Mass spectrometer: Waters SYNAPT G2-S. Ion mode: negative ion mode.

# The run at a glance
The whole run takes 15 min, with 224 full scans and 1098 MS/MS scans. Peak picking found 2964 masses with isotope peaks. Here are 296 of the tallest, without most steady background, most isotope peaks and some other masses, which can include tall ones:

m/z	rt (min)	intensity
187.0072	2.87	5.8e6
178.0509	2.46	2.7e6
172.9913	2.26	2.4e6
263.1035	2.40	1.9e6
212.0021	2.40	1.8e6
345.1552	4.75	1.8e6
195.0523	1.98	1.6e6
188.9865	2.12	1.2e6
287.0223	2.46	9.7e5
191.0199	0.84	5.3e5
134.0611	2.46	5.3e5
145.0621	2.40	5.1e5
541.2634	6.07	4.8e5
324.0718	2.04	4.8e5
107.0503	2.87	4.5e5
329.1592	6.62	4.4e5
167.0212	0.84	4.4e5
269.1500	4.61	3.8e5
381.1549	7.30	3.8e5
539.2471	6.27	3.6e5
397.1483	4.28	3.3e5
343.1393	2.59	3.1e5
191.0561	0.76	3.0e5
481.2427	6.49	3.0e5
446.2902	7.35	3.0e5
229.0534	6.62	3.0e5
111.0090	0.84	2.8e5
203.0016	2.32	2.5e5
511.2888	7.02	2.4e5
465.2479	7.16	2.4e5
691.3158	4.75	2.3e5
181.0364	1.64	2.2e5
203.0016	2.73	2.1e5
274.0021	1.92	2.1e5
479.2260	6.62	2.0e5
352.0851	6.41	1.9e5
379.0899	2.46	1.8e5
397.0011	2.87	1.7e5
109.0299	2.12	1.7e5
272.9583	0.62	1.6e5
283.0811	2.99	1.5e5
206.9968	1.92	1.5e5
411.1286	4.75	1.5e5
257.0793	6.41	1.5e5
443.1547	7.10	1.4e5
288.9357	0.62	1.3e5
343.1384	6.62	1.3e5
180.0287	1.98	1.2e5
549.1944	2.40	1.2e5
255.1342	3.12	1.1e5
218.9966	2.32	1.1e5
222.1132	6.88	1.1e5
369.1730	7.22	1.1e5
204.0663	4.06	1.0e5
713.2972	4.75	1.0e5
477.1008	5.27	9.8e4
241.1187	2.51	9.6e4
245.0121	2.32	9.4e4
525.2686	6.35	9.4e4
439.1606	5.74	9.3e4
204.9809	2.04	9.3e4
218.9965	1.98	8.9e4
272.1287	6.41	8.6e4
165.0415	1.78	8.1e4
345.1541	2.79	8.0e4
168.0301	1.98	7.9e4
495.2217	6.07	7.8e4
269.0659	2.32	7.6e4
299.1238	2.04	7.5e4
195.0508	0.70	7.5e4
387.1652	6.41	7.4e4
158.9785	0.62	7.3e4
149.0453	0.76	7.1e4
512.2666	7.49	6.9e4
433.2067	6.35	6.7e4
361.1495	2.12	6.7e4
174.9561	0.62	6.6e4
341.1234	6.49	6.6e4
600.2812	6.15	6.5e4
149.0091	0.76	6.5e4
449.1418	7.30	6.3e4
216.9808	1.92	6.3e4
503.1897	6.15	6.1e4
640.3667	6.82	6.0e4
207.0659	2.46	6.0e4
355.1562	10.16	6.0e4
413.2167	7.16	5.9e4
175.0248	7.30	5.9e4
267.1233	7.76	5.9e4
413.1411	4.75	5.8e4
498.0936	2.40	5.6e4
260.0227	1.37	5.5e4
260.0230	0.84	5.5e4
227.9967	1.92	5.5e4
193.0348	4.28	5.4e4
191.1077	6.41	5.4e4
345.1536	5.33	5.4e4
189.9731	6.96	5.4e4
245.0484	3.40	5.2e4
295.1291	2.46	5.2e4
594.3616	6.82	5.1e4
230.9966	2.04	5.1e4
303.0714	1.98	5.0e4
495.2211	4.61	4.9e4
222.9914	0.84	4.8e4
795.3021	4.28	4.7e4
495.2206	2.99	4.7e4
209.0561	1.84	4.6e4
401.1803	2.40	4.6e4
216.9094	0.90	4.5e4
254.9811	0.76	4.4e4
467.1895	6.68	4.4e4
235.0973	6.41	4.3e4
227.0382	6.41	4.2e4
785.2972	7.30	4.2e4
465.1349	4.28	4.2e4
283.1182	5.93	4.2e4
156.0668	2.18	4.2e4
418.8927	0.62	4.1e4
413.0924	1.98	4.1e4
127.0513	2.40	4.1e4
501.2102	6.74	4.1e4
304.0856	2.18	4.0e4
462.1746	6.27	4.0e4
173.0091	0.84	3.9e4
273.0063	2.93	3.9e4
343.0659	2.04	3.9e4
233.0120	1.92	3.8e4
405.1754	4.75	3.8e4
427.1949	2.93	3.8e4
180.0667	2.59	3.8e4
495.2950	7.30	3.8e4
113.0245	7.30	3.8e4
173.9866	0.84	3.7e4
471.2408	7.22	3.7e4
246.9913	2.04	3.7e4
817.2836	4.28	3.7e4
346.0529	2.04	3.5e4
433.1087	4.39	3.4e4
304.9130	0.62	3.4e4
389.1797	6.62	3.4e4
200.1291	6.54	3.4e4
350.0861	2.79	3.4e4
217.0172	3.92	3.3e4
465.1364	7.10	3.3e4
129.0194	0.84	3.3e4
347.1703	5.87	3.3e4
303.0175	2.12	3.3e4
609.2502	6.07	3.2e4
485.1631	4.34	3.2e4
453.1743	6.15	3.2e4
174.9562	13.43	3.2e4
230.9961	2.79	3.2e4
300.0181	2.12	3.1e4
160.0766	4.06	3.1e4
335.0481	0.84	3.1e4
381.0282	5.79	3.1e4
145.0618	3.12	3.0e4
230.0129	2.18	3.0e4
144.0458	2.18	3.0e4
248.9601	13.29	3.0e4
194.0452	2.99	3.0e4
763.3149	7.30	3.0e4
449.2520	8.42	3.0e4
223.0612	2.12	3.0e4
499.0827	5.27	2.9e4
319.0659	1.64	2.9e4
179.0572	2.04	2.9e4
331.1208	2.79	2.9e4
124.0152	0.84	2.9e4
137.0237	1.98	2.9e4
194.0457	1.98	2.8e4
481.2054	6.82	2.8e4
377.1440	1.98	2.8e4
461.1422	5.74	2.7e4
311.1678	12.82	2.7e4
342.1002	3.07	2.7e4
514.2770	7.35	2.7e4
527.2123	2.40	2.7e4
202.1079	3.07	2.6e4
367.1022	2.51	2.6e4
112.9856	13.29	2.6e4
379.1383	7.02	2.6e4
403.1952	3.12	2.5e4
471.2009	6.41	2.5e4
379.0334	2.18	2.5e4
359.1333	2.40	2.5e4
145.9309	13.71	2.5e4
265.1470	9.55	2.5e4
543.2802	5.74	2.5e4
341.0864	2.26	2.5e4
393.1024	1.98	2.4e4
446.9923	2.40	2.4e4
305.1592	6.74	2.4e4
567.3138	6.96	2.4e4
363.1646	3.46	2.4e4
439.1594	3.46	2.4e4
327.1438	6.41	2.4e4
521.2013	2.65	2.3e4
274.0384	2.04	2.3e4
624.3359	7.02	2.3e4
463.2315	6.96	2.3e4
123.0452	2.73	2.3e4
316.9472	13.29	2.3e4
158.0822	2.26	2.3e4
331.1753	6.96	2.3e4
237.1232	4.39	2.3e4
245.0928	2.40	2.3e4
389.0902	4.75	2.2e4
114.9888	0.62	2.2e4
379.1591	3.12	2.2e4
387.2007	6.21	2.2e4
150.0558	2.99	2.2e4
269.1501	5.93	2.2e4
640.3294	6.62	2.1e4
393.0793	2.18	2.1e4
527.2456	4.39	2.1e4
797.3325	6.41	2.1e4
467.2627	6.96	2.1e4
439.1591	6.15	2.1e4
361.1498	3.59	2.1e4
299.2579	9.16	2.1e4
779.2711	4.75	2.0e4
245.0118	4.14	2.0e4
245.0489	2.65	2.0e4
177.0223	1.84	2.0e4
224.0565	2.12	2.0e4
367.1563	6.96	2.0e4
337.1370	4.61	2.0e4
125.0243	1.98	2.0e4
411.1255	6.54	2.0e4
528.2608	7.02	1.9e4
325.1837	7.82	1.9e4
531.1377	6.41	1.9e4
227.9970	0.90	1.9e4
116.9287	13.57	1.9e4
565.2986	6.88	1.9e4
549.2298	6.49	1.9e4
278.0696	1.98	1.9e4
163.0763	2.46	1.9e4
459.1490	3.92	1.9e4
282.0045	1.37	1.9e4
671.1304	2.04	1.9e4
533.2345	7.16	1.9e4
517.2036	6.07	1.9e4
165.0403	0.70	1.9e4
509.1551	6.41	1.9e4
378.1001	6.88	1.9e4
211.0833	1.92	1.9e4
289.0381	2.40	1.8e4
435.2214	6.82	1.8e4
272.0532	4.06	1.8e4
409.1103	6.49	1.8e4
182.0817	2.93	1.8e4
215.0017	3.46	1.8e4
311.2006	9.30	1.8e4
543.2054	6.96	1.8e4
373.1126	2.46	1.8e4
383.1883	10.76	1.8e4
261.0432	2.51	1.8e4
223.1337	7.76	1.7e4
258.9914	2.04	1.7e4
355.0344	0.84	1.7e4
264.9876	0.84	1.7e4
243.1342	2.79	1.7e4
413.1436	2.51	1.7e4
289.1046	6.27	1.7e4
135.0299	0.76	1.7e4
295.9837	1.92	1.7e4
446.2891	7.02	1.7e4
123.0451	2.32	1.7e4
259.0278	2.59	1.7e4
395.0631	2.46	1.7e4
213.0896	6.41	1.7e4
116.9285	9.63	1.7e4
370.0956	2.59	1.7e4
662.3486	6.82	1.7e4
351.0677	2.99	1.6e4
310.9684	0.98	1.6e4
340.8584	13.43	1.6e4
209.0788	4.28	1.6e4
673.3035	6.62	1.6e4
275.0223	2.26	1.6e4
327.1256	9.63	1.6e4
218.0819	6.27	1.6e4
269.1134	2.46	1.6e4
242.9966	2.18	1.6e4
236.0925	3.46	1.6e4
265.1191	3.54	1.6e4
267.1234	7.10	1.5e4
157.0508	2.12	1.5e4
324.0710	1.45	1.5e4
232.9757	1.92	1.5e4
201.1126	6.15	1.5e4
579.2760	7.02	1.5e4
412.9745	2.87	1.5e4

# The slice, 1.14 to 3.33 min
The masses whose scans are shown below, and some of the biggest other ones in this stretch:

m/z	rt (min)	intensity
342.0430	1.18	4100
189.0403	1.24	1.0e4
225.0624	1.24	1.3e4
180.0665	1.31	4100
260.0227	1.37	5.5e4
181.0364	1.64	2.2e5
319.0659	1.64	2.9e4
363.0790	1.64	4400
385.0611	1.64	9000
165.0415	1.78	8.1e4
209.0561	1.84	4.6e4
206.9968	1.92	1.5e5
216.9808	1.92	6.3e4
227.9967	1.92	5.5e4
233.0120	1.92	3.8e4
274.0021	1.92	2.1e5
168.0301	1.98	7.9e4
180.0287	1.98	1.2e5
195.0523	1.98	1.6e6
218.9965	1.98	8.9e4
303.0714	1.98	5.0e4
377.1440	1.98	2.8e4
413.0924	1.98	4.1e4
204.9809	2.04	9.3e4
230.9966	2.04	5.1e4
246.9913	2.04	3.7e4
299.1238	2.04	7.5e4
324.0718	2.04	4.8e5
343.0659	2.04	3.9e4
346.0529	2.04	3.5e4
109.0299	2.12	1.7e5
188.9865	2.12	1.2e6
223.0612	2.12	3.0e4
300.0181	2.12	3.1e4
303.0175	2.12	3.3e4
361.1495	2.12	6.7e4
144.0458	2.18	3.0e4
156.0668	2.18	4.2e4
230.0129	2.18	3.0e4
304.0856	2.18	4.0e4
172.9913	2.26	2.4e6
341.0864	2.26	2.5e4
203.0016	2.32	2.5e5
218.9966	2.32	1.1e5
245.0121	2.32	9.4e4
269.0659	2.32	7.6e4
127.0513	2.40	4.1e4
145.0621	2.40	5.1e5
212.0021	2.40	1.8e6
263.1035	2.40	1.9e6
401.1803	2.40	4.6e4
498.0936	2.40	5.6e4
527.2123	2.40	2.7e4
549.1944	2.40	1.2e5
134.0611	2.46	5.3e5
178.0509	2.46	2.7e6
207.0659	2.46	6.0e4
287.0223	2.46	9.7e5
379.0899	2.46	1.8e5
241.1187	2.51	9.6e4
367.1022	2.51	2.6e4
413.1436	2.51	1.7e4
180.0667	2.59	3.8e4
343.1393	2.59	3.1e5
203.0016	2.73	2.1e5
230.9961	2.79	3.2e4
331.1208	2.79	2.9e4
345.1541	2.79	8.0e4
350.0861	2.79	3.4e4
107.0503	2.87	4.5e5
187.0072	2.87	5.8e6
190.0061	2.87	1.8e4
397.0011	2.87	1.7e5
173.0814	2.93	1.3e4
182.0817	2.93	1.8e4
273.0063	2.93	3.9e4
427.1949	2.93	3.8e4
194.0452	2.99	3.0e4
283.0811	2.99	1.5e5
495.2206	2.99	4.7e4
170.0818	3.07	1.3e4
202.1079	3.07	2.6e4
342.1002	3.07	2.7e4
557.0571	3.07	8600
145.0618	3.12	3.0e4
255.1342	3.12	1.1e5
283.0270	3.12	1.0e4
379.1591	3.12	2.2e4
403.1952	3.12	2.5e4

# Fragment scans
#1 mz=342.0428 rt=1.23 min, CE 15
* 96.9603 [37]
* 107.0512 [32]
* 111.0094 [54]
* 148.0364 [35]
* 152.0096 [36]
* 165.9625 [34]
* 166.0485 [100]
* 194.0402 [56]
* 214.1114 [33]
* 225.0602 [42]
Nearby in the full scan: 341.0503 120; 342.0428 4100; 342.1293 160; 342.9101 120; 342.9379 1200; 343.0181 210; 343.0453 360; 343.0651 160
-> Unassigned.

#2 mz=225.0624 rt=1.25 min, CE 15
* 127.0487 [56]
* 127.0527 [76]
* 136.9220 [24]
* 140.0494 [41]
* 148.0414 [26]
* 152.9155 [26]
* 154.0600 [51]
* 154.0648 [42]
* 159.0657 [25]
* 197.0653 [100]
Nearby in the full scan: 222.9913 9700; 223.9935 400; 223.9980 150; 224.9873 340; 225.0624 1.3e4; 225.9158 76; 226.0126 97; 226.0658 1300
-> Ion C8H9N4O4-, likely [M-H]- of C8H10N4O4; structure open.

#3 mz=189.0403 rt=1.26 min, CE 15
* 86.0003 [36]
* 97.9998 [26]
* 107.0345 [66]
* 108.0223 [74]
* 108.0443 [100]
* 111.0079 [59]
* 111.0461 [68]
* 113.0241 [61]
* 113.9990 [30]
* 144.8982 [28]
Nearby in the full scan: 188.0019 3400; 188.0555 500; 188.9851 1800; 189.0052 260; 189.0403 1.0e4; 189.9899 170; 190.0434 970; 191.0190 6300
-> Best ion formula, uncertain: C7H9O6-. Estimated probability 0.55.
Fragment ions:
- 113.0241: C5H5O3- loss of C2H4O3
- 111.0461: C6H7O2- loss of CH2O4
- 111.0079: C5H3O3- loss of C2H6O3
- 107.0345: C3H7O4- loss of C4H2O2
Ranked candidates for C7H10O6 [M-H]-:
- 0.10 2-prop-2-enylbutanediperoxoic acid, C=CCC(CC(=O)OO)C(=O)OO
- 0.04 2-O-methylascorbic acid, COC1=C(O)C(C(O)CO)OC1=O
- 0.04 COC(=O)C1OC(=O)C(O)C1(C)O
- 0.82 none of these

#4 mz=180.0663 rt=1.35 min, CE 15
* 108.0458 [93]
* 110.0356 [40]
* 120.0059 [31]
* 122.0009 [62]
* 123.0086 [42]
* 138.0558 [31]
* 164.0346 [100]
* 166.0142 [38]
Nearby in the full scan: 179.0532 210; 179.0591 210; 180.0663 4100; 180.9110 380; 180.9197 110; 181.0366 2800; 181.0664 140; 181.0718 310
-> Best ion formula, uncertain: C9H10NO3-. Possibly formed in the source. Estimated probability 0.65.
Fragment ions:
- 164.0346: C8H6NO3- loss of CH4
- 138.0558: C7H8NO2- loss of C2H2O
- 108.0458: C6H6NO- loss of C3H4O2

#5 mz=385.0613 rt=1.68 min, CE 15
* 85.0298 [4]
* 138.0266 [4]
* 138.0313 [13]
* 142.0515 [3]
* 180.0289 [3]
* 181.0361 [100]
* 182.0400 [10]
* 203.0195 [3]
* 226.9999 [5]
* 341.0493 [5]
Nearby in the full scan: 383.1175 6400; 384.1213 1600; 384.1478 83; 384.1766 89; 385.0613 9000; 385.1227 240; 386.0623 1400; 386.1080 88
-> Ion formula C12H10N8NaO6-; adduct and structure open. This ion alone may not settle the call. Estimated probability 0.95.
Fragment ions:
- 85.0298: C4H5O2-

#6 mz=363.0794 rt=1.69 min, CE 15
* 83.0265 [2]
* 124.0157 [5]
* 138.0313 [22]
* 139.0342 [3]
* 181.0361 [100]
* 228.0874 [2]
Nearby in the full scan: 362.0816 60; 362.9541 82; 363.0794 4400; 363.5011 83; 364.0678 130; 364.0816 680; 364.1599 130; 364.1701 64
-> Ion formula C12H11N8O6-; adduct and structure open. This ion alone may not settle the call. Estimated probability 0.93.
Fragment ions:
- 181.0361: C6H5N4O3-
- 138.0313: C5H4N3O2-
- 124.0157: C4H2N3O2-

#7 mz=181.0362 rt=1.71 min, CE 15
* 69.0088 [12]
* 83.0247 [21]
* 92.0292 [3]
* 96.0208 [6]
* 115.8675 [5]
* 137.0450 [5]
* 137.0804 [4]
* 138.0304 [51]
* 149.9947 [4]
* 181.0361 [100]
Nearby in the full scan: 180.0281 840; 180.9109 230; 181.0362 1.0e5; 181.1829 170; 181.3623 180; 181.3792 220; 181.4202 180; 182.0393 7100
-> Ion formula C6H5N4O3-; adduct and structure open. Estimated probability 0.92.
Fragment ions:
- 181.0361: precursor
- 138.0304: C5H4N3O2- loss of HNCO
- 96.0208: C3H2N3O- loss of C3H3NO2
- 83.0247: C3H3N2O- loss of C3H2N2O2
- 69.0088: C2HN2O-

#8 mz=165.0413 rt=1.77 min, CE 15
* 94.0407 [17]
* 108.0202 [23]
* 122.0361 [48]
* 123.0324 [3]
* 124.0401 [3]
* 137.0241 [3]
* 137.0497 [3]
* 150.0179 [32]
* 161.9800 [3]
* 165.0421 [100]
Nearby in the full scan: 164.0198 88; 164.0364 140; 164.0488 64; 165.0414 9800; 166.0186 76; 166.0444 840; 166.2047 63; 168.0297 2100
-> Ion formula C6H5N4O2-; adduct and structure open. Estimated probability 0.98.
Fragment ions:
- 165.0421: precursor
- 122.0361: C5H4N3O- loss of HNCO
- 108.0202: C4H2N3O- loss of C2H3NO
- 94.0407: C4H4N3- loss of C2HNO2

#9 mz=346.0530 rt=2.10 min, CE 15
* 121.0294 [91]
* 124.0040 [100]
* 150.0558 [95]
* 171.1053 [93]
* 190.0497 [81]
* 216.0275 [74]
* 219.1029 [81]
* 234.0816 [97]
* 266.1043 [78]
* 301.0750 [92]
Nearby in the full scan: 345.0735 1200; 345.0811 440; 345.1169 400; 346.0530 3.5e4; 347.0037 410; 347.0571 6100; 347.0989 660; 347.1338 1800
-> Ion formula C14H13NNaO8-; adduct and structure open. This ion alone may not settle the call.

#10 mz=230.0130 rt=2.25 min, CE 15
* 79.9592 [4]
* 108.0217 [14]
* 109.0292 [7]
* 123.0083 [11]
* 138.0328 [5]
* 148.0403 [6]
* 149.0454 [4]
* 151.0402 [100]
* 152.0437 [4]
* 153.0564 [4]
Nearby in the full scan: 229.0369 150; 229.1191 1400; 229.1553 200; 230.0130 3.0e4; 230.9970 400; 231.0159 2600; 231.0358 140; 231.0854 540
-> Ion C8H8NO5S-, likely [M-H]- of C8H9NO5S; structure open. Estimated probability 0.94. Likely class: Organooxygen compounds.
Fragment ions:
- 151.0402: C8H7O3- loss of HNO2S
- 148.0403: C8H6NO2- loss of H2O3S
- 109.0292: C6H5O2-

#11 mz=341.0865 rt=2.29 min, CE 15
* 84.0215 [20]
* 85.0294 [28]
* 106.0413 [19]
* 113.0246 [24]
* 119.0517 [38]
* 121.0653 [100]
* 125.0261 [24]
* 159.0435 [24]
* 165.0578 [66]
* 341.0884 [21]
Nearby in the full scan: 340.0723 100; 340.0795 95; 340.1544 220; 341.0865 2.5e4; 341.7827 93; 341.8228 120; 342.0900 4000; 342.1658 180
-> Best ion formula, uncertain: C15H17O9-. Estimated probability 0.54.
Fragment ions:
- 341.0884: precursor
- 121.0653: C8H9O-
- 119.0517: C8H7O-
- 113.0246: C5H5O3-
- 85.0294: C4H5O2-

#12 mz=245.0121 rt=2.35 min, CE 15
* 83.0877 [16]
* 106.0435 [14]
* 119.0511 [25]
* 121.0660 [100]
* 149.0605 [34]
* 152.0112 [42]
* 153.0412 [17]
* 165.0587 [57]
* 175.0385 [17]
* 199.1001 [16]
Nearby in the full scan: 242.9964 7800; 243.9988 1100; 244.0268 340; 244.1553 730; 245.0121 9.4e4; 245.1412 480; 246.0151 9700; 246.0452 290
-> Ion C9H9O6S-, likely [M-H]- of C9H10O6S; structure open. Estimated probability 0.93.
Fragment ions:
- 149.0605: C9H9O2- loss of O4S
- 121.0660: C8H9O-
- 119.0511: C8H7O-
Ranked candidates for C9H10O6S [M-H]-:
- 0.30 3-(3-Hydroxyphenyl)propionic acid sulfate, O=C(O)CCc1cccc(OS(=O)(=O)O)c1
- 0.04 3-[4-(sulfooxy)phenyl]propanoic acid, O=C(O)CCc1ccc(OS(=O)(=O)O)cc1
- 0.66 none of these

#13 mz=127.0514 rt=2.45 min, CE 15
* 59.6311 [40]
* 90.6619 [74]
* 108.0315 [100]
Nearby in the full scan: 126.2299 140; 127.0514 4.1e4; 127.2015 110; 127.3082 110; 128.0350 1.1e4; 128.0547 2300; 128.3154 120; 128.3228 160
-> Best ion formula, uncertain: C5H7N2O2-. This ion alone may not settle the call. Much of the strong signal is not assigned to this ion.

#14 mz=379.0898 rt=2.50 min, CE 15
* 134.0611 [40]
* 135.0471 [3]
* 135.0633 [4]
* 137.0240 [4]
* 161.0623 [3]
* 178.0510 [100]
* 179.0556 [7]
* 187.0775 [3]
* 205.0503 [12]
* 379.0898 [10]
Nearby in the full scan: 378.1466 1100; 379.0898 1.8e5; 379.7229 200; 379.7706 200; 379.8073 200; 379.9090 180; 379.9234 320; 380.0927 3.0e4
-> Ion C18H14F3N2O4-, likely [M-H]- of C18H15F3N2O4; structure open. Estimated probability 0.94. Likely class: Benzene and substituted derivatives.
Fragment ions:
- 379.0898: precursor
- 205.0503: C11H9O4-
- 137.0240: C7H5O3-

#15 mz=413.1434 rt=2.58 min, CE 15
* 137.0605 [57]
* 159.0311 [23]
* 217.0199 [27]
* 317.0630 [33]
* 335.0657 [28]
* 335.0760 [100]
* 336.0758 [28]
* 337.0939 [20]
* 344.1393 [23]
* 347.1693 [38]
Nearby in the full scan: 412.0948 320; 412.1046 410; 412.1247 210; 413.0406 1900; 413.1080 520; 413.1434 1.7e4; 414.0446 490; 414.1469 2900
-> Ion C19H25O10-, likely [M-H]- of C19H26O10; structure open. A better scan would help confirm this. Estimated probability 0.90.
Fragment ions:
- 337.0939: C16H17O8- loss of C3H8O2
- 335.0760: C16H15O8-
- 159.0311: C6H7O5-
- 137.0605: C8H9O2-

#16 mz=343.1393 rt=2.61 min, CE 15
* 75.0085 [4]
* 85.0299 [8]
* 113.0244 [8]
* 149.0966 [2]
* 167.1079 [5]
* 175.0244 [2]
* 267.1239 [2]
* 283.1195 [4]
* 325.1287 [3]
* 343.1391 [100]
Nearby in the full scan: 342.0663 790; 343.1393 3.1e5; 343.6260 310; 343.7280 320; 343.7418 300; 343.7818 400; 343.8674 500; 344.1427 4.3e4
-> Ion formula C16H23O8-; adduct and structure open. Estimated probability 0.98. Likely class: Organooxygen compounds.
Fragment ions:
- 343.1391: precursor
- 325.1287: C16H21O7- loss of H2O
- 283.1195: C14H19O6- loss of C2H4O2
- 267.1239: C14H19O5- loss of C2H4O3
- 175.0244: C6H7O6-
- 167.1079: C10H15O2-
- 149.0966: C10H13O-
- 113.0244: C5H5O3-
- 85.0299: C4H5O2-
- 75.0085: C2H3O3-

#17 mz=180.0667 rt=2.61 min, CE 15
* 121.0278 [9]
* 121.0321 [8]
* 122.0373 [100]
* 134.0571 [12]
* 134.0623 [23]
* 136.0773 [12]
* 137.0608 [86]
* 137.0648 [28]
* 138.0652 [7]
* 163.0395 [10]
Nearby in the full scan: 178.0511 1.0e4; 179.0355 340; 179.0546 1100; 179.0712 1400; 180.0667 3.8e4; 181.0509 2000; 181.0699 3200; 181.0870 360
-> Ion formula C9H10NO3-; adduct and structure open. Estimated probability 1.00.
Fragment ions:
- 163.0395: C9H7O3- loss of NH3
- 137.0608: C8H9O2- loss of HNCO
- 136.0773: C8H10NO- loss of CO2
- 134.0623: C8H8NO- loss of CH2O2

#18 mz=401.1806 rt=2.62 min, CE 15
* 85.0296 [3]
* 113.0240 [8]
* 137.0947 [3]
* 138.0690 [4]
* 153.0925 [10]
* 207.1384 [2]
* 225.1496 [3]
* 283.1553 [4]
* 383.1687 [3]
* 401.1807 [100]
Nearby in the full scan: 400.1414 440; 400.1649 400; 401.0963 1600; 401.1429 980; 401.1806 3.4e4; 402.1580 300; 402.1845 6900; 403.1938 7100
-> Ion C19H29O9-, likely [M-H]- of C19H30O9; structure open. Estimated probability 0.93.
Fragment ions:
- 401.1807: precursor
- 383.1687: C19H27O8- loss of H2O
- 283.1553: C15H23O5-
- 225.1496: C13H21O3-
- 207.1384: C13H19O2-
- 153.0925: C9H13O2-
- 113.0240: C5H5O3-
- 85.0296: C4H5O2-

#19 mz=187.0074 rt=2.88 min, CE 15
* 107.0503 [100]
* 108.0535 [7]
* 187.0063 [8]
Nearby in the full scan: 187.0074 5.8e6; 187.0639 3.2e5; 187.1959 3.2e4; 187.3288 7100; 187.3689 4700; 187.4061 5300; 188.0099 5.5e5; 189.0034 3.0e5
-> [M-H]- of C7H8O4S, probably p-Cresol sulfate, Cc1ccc(OS(=O)(=O)O)cc1. Estimated probability 0.72. Likely class: Organic sulfuric acids and derivatives.
Fragment ions:
- 187.0063: precursor
- 107.0503: C7H7O- (*Oc1ccc(C)cc1)
Ranked candidates for C7H8O4S [M-H]-:
- 0.72 p-Cresol sulfate, Cc1ccc(OS(=O)(=O)O)cc1
- 0.05 o-cresol sulfate, Cc1ccccc1OS(=O)(=O)O
- 0.23 none of these

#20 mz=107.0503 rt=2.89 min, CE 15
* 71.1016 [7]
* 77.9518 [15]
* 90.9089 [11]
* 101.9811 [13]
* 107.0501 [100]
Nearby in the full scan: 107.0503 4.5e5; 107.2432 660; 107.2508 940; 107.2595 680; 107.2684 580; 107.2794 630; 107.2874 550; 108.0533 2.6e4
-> Appears at about the same time as scan 19, which has this ion among its fragments, so it may be a piece formed before the scan. Going by this scan only: Best ion formula, uncertain: C7H7O-.

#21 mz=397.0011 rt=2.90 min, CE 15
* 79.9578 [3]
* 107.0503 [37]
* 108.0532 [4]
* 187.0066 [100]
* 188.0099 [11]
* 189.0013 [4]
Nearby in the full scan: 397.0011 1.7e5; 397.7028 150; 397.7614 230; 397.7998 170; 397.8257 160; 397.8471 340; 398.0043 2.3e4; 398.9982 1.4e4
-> Elutes with scan 19, and the two masses fit one molecule, C7H8O4S, as [M-H]- there and [2M+Na-2H]- here. From this scan alone: Tentative formulas, best first: C11H13N2O10S2-, score 0.27; C13H10N4O7PS-, score 0.14.

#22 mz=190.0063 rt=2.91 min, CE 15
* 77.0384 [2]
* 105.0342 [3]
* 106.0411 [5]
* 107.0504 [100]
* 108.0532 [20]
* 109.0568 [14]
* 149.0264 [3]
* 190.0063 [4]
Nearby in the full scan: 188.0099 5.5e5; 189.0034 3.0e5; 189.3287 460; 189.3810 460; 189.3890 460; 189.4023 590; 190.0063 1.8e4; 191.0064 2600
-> Best ion formula, uncertain: C7H6FO3S-. What was isolated is the M+1 isotope of that ion.

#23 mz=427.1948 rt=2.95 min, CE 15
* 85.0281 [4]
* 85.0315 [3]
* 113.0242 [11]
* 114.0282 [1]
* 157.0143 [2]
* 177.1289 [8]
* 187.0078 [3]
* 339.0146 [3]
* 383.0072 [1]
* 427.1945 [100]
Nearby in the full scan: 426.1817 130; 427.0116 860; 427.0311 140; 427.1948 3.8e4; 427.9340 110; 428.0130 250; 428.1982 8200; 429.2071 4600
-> Best ion formula, uncertain: C21H31O9-. A better scan would help confirm this. Estimated probability 0.75.
Fragment ions:
- 427.1945: precursor
- 177.1289: C12H17O-
- 157.0143: C6H5O5-
- 113.0242: C5H5O3-

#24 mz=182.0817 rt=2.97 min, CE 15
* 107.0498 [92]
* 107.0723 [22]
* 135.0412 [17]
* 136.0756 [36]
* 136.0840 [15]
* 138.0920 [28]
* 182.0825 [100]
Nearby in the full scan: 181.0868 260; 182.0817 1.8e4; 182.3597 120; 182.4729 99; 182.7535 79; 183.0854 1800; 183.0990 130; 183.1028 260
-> Ion formula C9H12NO3-; adduct and structure open. Estimated probability 0.97.
Fragment ions:
- 182.0825: precursor
- 138.0920: C8H12NO- loss of CO2
- 136.0756: C8H10NO- loss of CH2O2
- 107.0498: C7H7O- loss of C2H5NO2

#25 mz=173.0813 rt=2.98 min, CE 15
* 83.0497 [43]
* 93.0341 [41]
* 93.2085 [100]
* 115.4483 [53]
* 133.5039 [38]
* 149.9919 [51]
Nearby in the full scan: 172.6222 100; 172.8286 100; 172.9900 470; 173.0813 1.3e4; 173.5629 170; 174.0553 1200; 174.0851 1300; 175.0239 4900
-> Ion formula C8H13O4-; adduct and structure open. Much of the strong signal is not assigned to this ion.

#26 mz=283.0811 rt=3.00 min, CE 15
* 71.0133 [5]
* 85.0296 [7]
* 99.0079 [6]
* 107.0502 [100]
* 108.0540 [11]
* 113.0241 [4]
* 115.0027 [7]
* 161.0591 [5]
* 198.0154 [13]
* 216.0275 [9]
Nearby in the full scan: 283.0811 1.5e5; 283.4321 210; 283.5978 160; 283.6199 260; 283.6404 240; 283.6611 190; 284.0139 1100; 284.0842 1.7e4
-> Likely P-cresol glucuronide, Cc1ccc(OC2OC(C(=O)O)C(O)C(O)C2O)cc1 or a close isomer (C13H16O7, [M-H]-). Estimated probability 0.75.
Fragment ions:
- 115.0027: C4H3O4-
- 113.0241: C5H5O3-
- 107.0502: C7H7O-
- 99.0079: C4H3O3-
- 85.0296: C4H5O2-
- 71.0133: C3H3O2-
Ranked candidates for C13H16O7 [M-H]-:
- 0.28 P-cresol glucuronide, Cc1ccc(OC2OC(C(=O)O)C(O)C(O)C2O)cc1
- 0.72 none of these

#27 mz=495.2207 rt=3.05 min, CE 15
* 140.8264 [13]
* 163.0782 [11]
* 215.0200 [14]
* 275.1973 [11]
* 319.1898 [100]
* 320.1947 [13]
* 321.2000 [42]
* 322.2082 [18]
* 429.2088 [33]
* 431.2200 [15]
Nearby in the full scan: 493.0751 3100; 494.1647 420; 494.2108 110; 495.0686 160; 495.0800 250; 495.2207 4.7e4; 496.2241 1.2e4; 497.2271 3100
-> Best ion formula, uncertain: C25H35O10-. A better scan would help confirm this.

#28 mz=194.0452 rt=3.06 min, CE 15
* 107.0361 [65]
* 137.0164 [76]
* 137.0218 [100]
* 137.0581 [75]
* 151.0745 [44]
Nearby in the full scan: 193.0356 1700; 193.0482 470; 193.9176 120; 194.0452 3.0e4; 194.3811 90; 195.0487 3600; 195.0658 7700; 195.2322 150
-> Ion formula C9H8NO4-; adduct and structure open. A better scan would help confirm this. Much of the strong signal is not assigned to this ion.

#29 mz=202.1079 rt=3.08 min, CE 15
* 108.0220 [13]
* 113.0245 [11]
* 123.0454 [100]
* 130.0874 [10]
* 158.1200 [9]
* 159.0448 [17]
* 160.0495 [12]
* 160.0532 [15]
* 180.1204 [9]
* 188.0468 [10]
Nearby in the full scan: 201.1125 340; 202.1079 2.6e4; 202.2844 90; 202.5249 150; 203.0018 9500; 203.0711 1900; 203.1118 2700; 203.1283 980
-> Best ion formula, uncertain: C9H16NO4-. Estimated probability 0.58.
Fragment ions:
- 158.1200: C8H16NO2- loss of CO2
- 130.0874: C6H12NO2- loss of C3H4O2
- 123.0454: C7H7O2-
- 113.0245: C5H5O3- loss of C4H11NO

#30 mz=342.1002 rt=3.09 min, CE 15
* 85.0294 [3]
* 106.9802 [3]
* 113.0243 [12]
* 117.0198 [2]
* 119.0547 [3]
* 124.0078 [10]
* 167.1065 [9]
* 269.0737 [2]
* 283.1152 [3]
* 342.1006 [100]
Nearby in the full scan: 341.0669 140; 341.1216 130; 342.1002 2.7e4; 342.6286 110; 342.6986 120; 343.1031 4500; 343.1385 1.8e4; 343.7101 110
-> Tentative formulas, best first: C15H20NO6S-, score 0.31.

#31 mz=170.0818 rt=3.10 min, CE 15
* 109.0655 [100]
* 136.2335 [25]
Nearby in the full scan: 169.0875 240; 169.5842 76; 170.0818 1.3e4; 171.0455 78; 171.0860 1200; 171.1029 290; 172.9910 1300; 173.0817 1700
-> Best ion formula, uncertain: C8H12NO3-. A better scan would help confirm this. Estimated probability 0.87.
Fragment ions:
- 109.0655: C7H9O- loss of CH3NO2

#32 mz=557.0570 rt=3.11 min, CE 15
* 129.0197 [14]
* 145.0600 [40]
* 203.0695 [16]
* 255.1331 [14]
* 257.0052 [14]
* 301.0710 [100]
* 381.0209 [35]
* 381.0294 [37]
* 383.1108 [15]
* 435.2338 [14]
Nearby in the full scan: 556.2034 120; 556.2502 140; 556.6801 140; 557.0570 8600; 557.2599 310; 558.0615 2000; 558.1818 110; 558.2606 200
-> Ion C22H21O15S-, likely [M-H]- of C22H22O15S; structure open. A better scan would help confirm this. Estimated probability 0.84.
Fragment ions:
- 383.1108: C21H19O7-
- 381.0294: C16H13O9S-
- 129.0197: C5H5O4-

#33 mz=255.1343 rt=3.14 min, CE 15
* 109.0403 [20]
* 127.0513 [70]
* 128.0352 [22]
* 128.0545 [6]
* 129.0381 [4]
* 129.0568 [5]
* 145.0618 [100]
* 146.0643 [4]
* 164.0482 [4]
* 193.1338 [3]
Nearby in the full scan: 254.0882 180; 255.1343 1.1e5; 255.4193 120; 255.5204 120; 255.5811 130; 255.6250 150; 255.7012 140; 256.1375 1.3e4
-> Ion C12H19N2O4-, likely [M-H]- of C12H20N2O4; structure open. Estimated probability 0.96. Likely class: Carboxylic acids and derivatives.
Fragment ions:
- 145.0618: C5H9N2O3-
- 129.0568: C6H9O3-
- 128.0352: C5H6NO3-
- 127.0513: C5H7N2O2-
- 109.0403: C5H5N2O-
Ranked candidates for C12H20N2O4 [M-H]-:
- 0.14 5-amino-2-(hept-3-enoylamino)-5-oxopentanoic acid, CCCC=CCC(=O)NC(CCC(N)=O)C(=O)O (in silico)
- 0.11 N(2)-[(2E)-3-methylhex-2-enoyl]-glutamine, CCCC(C)=CC(=O)NC(CCC(N)=O)C(=O)O
- 0.75 none of these

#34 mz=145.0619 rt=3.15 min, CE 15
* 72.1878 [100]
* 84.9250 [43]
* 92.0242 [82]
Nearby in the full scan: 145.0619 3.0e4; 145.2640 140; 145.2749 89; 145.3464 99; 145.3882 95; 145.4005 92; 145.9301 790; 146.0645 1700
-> Elutes with scan 33, which has this ion among its fragments, so it may be a piece formed before the scan. Going by this scan only: Best ion formula, uncertain: C5H9N2O3-. A better scan would help confirm this. Much of the strong signal is not assigned to this ion.

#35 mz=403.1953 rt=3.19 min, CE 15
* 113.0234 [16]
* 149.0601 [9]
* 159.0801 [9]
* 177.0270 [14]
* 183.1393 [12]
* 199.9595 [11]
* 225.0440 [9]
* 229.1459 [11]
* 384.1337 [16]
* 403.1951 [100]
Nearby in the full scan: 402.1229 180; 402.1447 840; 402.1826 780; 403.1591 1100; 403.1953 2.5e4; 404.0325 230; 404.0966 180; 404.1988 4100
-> Unassigned.

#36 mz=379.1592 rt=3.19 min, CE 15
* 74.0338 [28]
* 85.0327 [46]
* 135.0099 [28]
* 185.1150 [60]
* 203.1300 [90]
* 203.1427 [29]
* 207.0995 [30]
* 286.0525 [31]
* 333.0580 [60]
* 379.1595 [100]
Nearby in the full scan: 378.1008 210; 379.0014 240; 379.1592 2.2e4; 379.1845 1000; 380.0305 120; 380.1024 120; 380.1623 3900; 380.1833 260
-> Best ion formula, uncertain: C16H27O10-. A better scan would help confirm this. Much of the strong signal is not assigned to this ion.

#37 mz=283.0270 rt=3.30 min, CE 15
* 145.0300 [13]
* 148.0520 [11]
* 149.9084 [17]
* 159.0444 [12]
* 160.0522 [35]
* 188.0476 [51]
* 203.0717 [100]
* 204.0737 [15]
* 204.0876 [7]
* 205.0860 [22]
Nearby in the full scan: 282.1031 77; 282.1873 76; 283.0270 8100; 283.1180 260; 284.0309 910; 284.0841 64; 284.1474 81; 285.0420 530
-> Best ion formula, uncertain: C12H11O6S-. A better scan would help confirm this. Estimated probability 0.78.
Fragment ions:
- 203.0717: C12H11O3- loss of SO3
- 159.0444: C10H7O2-
- 145.0300: C9H5O2-

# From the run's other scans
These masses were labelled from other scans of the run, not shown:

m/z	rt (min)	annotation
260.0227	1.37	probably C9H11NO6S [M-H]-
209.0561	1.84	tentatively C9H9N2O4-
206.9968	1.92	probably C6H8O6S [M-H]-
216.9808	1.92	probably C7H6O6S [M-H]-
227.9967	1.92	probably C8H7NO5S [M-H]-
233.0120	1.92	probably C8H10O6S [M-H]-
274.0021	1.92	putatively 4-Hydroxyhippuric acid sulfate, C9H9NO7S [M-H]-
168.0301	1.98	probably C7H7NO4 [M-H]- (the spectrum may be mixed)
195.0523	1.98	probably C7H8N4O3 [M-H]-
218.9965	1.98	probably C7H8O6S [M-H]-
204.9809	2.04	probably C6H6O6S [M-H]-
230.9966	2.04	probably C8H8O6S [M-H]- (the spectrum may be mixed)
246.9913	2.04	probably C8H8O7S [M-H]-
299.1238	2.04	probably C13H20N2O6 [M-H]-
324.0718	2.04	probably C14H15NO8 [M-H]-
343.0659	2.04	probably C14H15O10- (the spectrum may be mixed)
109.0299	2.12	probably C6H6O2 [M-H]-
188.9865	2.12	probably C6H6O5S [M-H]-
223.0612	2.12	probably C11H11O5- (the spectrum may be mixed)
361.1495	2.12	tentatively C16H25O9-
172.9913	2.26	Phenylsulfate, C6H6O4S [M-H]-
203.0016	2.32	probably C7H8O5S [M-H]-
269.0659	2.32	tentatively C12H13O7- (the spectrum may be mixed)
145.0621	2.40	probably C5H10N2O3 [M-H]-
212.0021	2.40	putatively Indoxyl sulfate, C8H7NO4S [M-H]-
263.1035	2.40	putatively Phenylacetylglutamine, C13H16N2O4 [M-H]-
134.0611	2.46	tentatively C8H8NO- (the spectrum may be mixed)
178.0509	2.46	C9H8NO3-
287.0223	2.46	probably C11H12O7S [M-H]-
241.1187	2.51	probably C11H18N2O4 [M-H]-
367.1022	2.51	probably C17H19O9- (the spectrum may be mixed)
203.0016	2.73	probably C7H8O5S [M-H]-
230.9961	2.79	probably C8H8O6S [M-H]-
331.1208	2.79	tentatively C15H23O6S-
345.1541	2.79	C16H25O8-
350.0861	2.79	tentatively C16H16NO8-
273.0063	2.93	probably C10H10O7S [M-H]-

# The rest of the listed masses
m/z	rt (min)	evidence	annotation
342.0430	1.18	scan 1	unknown
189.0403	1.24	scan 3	tentatively C7H9O6-
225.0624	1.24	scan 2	probably C8H10N4O4 [M-H]-
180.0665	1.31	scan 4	tentatively C9H10NO3-
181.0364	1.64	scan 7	C6H5N4O3-, which with 363.0790 and 385.0611 fits [M-H]- of C6H6N4O3
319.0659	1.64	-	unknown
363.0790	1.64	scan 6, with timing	probably [2M-H]- of the molecule that gives 181.0364 (C6H6N4O3)
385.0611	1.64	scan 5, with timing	probably [2M+Na-2H]- of the molecule that gives 181.0364 (C6H6N4O3)
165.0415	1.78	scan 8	C6H5N4O2-
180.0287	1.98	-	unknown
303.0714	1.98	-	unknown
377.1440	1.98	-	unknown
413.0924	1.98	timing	probably [2M+Na-2H]- of the molecule that gives 195.0523 (C7H8N4O3)
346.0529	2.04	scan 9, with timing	probably [M+Na-2H]- of the molecule that gives 324.0718 (C14H15NO8)
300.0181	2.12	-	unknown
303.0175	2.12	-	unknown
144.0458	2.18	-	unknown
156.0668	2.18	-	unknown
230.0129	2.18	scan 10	probably C8H9NO5S [M-H]-
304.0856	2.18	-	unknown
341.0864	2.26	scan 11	tentatively C15H17O9-
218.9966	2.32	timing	probably [M+HCOO]- of the molecule that gives 172.9913 (Phenylsulfate)
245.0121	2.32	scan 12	probably C9H10O6S [M-H]-
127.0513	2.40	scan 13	tentatively C5H7N2O2- (the spectrum may be mixed)
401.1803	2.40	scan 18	probably C19H30O9 [M-H]-
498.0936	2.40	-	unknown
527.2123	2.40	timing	probably [2M-H]- of the molecule that gives 263.1035 (putatively Phenylacetylglutamine)
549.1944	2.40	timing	probably [2M+Na-2H]- of the molecule that gives 263.1035 (putatively Phenylacetylglutamine)
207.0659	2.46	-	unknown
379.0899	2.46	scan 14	probably C18H15F3N2O4 [M-H]-
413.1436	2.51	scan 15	probably C19H26O10 [M-H]-
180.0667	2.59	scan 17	C9H10NO3-
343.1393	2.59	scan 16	C16H23O8-
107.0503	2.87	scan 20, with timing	C7H7O-, probably an in-source fragment of the molecule that gives 187.0072 (likely p-Cresol sulfate)
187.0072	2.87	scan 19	likely p-Cresol sulfate, C7H8O4S [M-H]-
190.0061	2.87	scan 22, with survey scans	probably an isotope peak of 187.0072
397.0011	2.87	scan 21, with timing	probably [2M+Na-2H]- of the molecule that gives 187.0072 (likely p-Cresol sulfate)
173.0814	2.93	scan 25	probably C8H13O4- (the spectrum may be mixed)
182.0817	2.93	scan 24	C9H12NO3-
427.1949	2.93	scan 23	tentatively C21H31O9-
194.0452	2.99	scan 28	probably C9H8NO4- (the spectrum may be mixed)
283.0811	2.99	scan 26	likely P-cresol glucuronide or an isomer, C13H16O7 [M-H]-
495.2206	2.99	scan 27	tentatively C25H35O10-
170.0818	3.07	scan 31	tentatively C8H12NO3-
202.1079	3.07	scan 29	tentatively C9H16NO4-
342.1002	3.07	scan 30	unknown
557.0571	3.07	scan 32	probably C22H22O15S [M-H]-
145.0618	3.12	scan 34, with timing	C5H9N2O3-, probably an in-source fragment of the molecule that gives 255.1342 (C12H20N2O4)
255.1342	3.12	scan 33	probably C12H20N2O4 [M-H]-
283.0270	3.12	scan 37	tentatively C12H11O6S-
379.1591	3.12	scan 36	tentatively C16H27O10- (the spectrum may be mixed)
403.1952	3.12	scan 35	unknown

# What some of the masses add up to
- At 1.64 min, 3 masses probably come from one molecule, C6H6N4O3: 181.0364 [M-H]-, 363.0790 [2M-H]- and 385.0611 [2M+Na-2H]-.
- At 1.98 min, 2 masses probably come from one molecule, C7H8N4O3: 195.0523 [M-H]- and 413.0924 [2M+Na-2H]-.
- At 2.04 min, 2 masses probably come from one molecule, C14H15NO8: 324.0718 [M-H]- and 346.0529 [M+Na-2H]-.
- At 2.26 min, 2 masses probably come from one molecule, Phenylsulfate (C6H6O4S): 172.9913 [M-H]- and 218.9966 [M+HCOO]-.
- At 2.40 min, 3 masses probably come from one molecule, putatively Phenylacetylglutamine (C13H16N2O4): 263.1035 [M-H]-, 527.2123 [2M-H]- and 549.1944 [2M+Na-2H]-.
- At 2.87 min, 3 masses probably come from one molecule, likely p-Cresol sulfate (C7H8O4S): 187.0072 [M-H]-, 397.0011 [2M+Na-2H]- and 107.0503 fragment.
- At 3.12 min, 2 masses probably come from one molecule, C12H20N2O4: 255.1342 [M-H]- and 145.0618 fragment.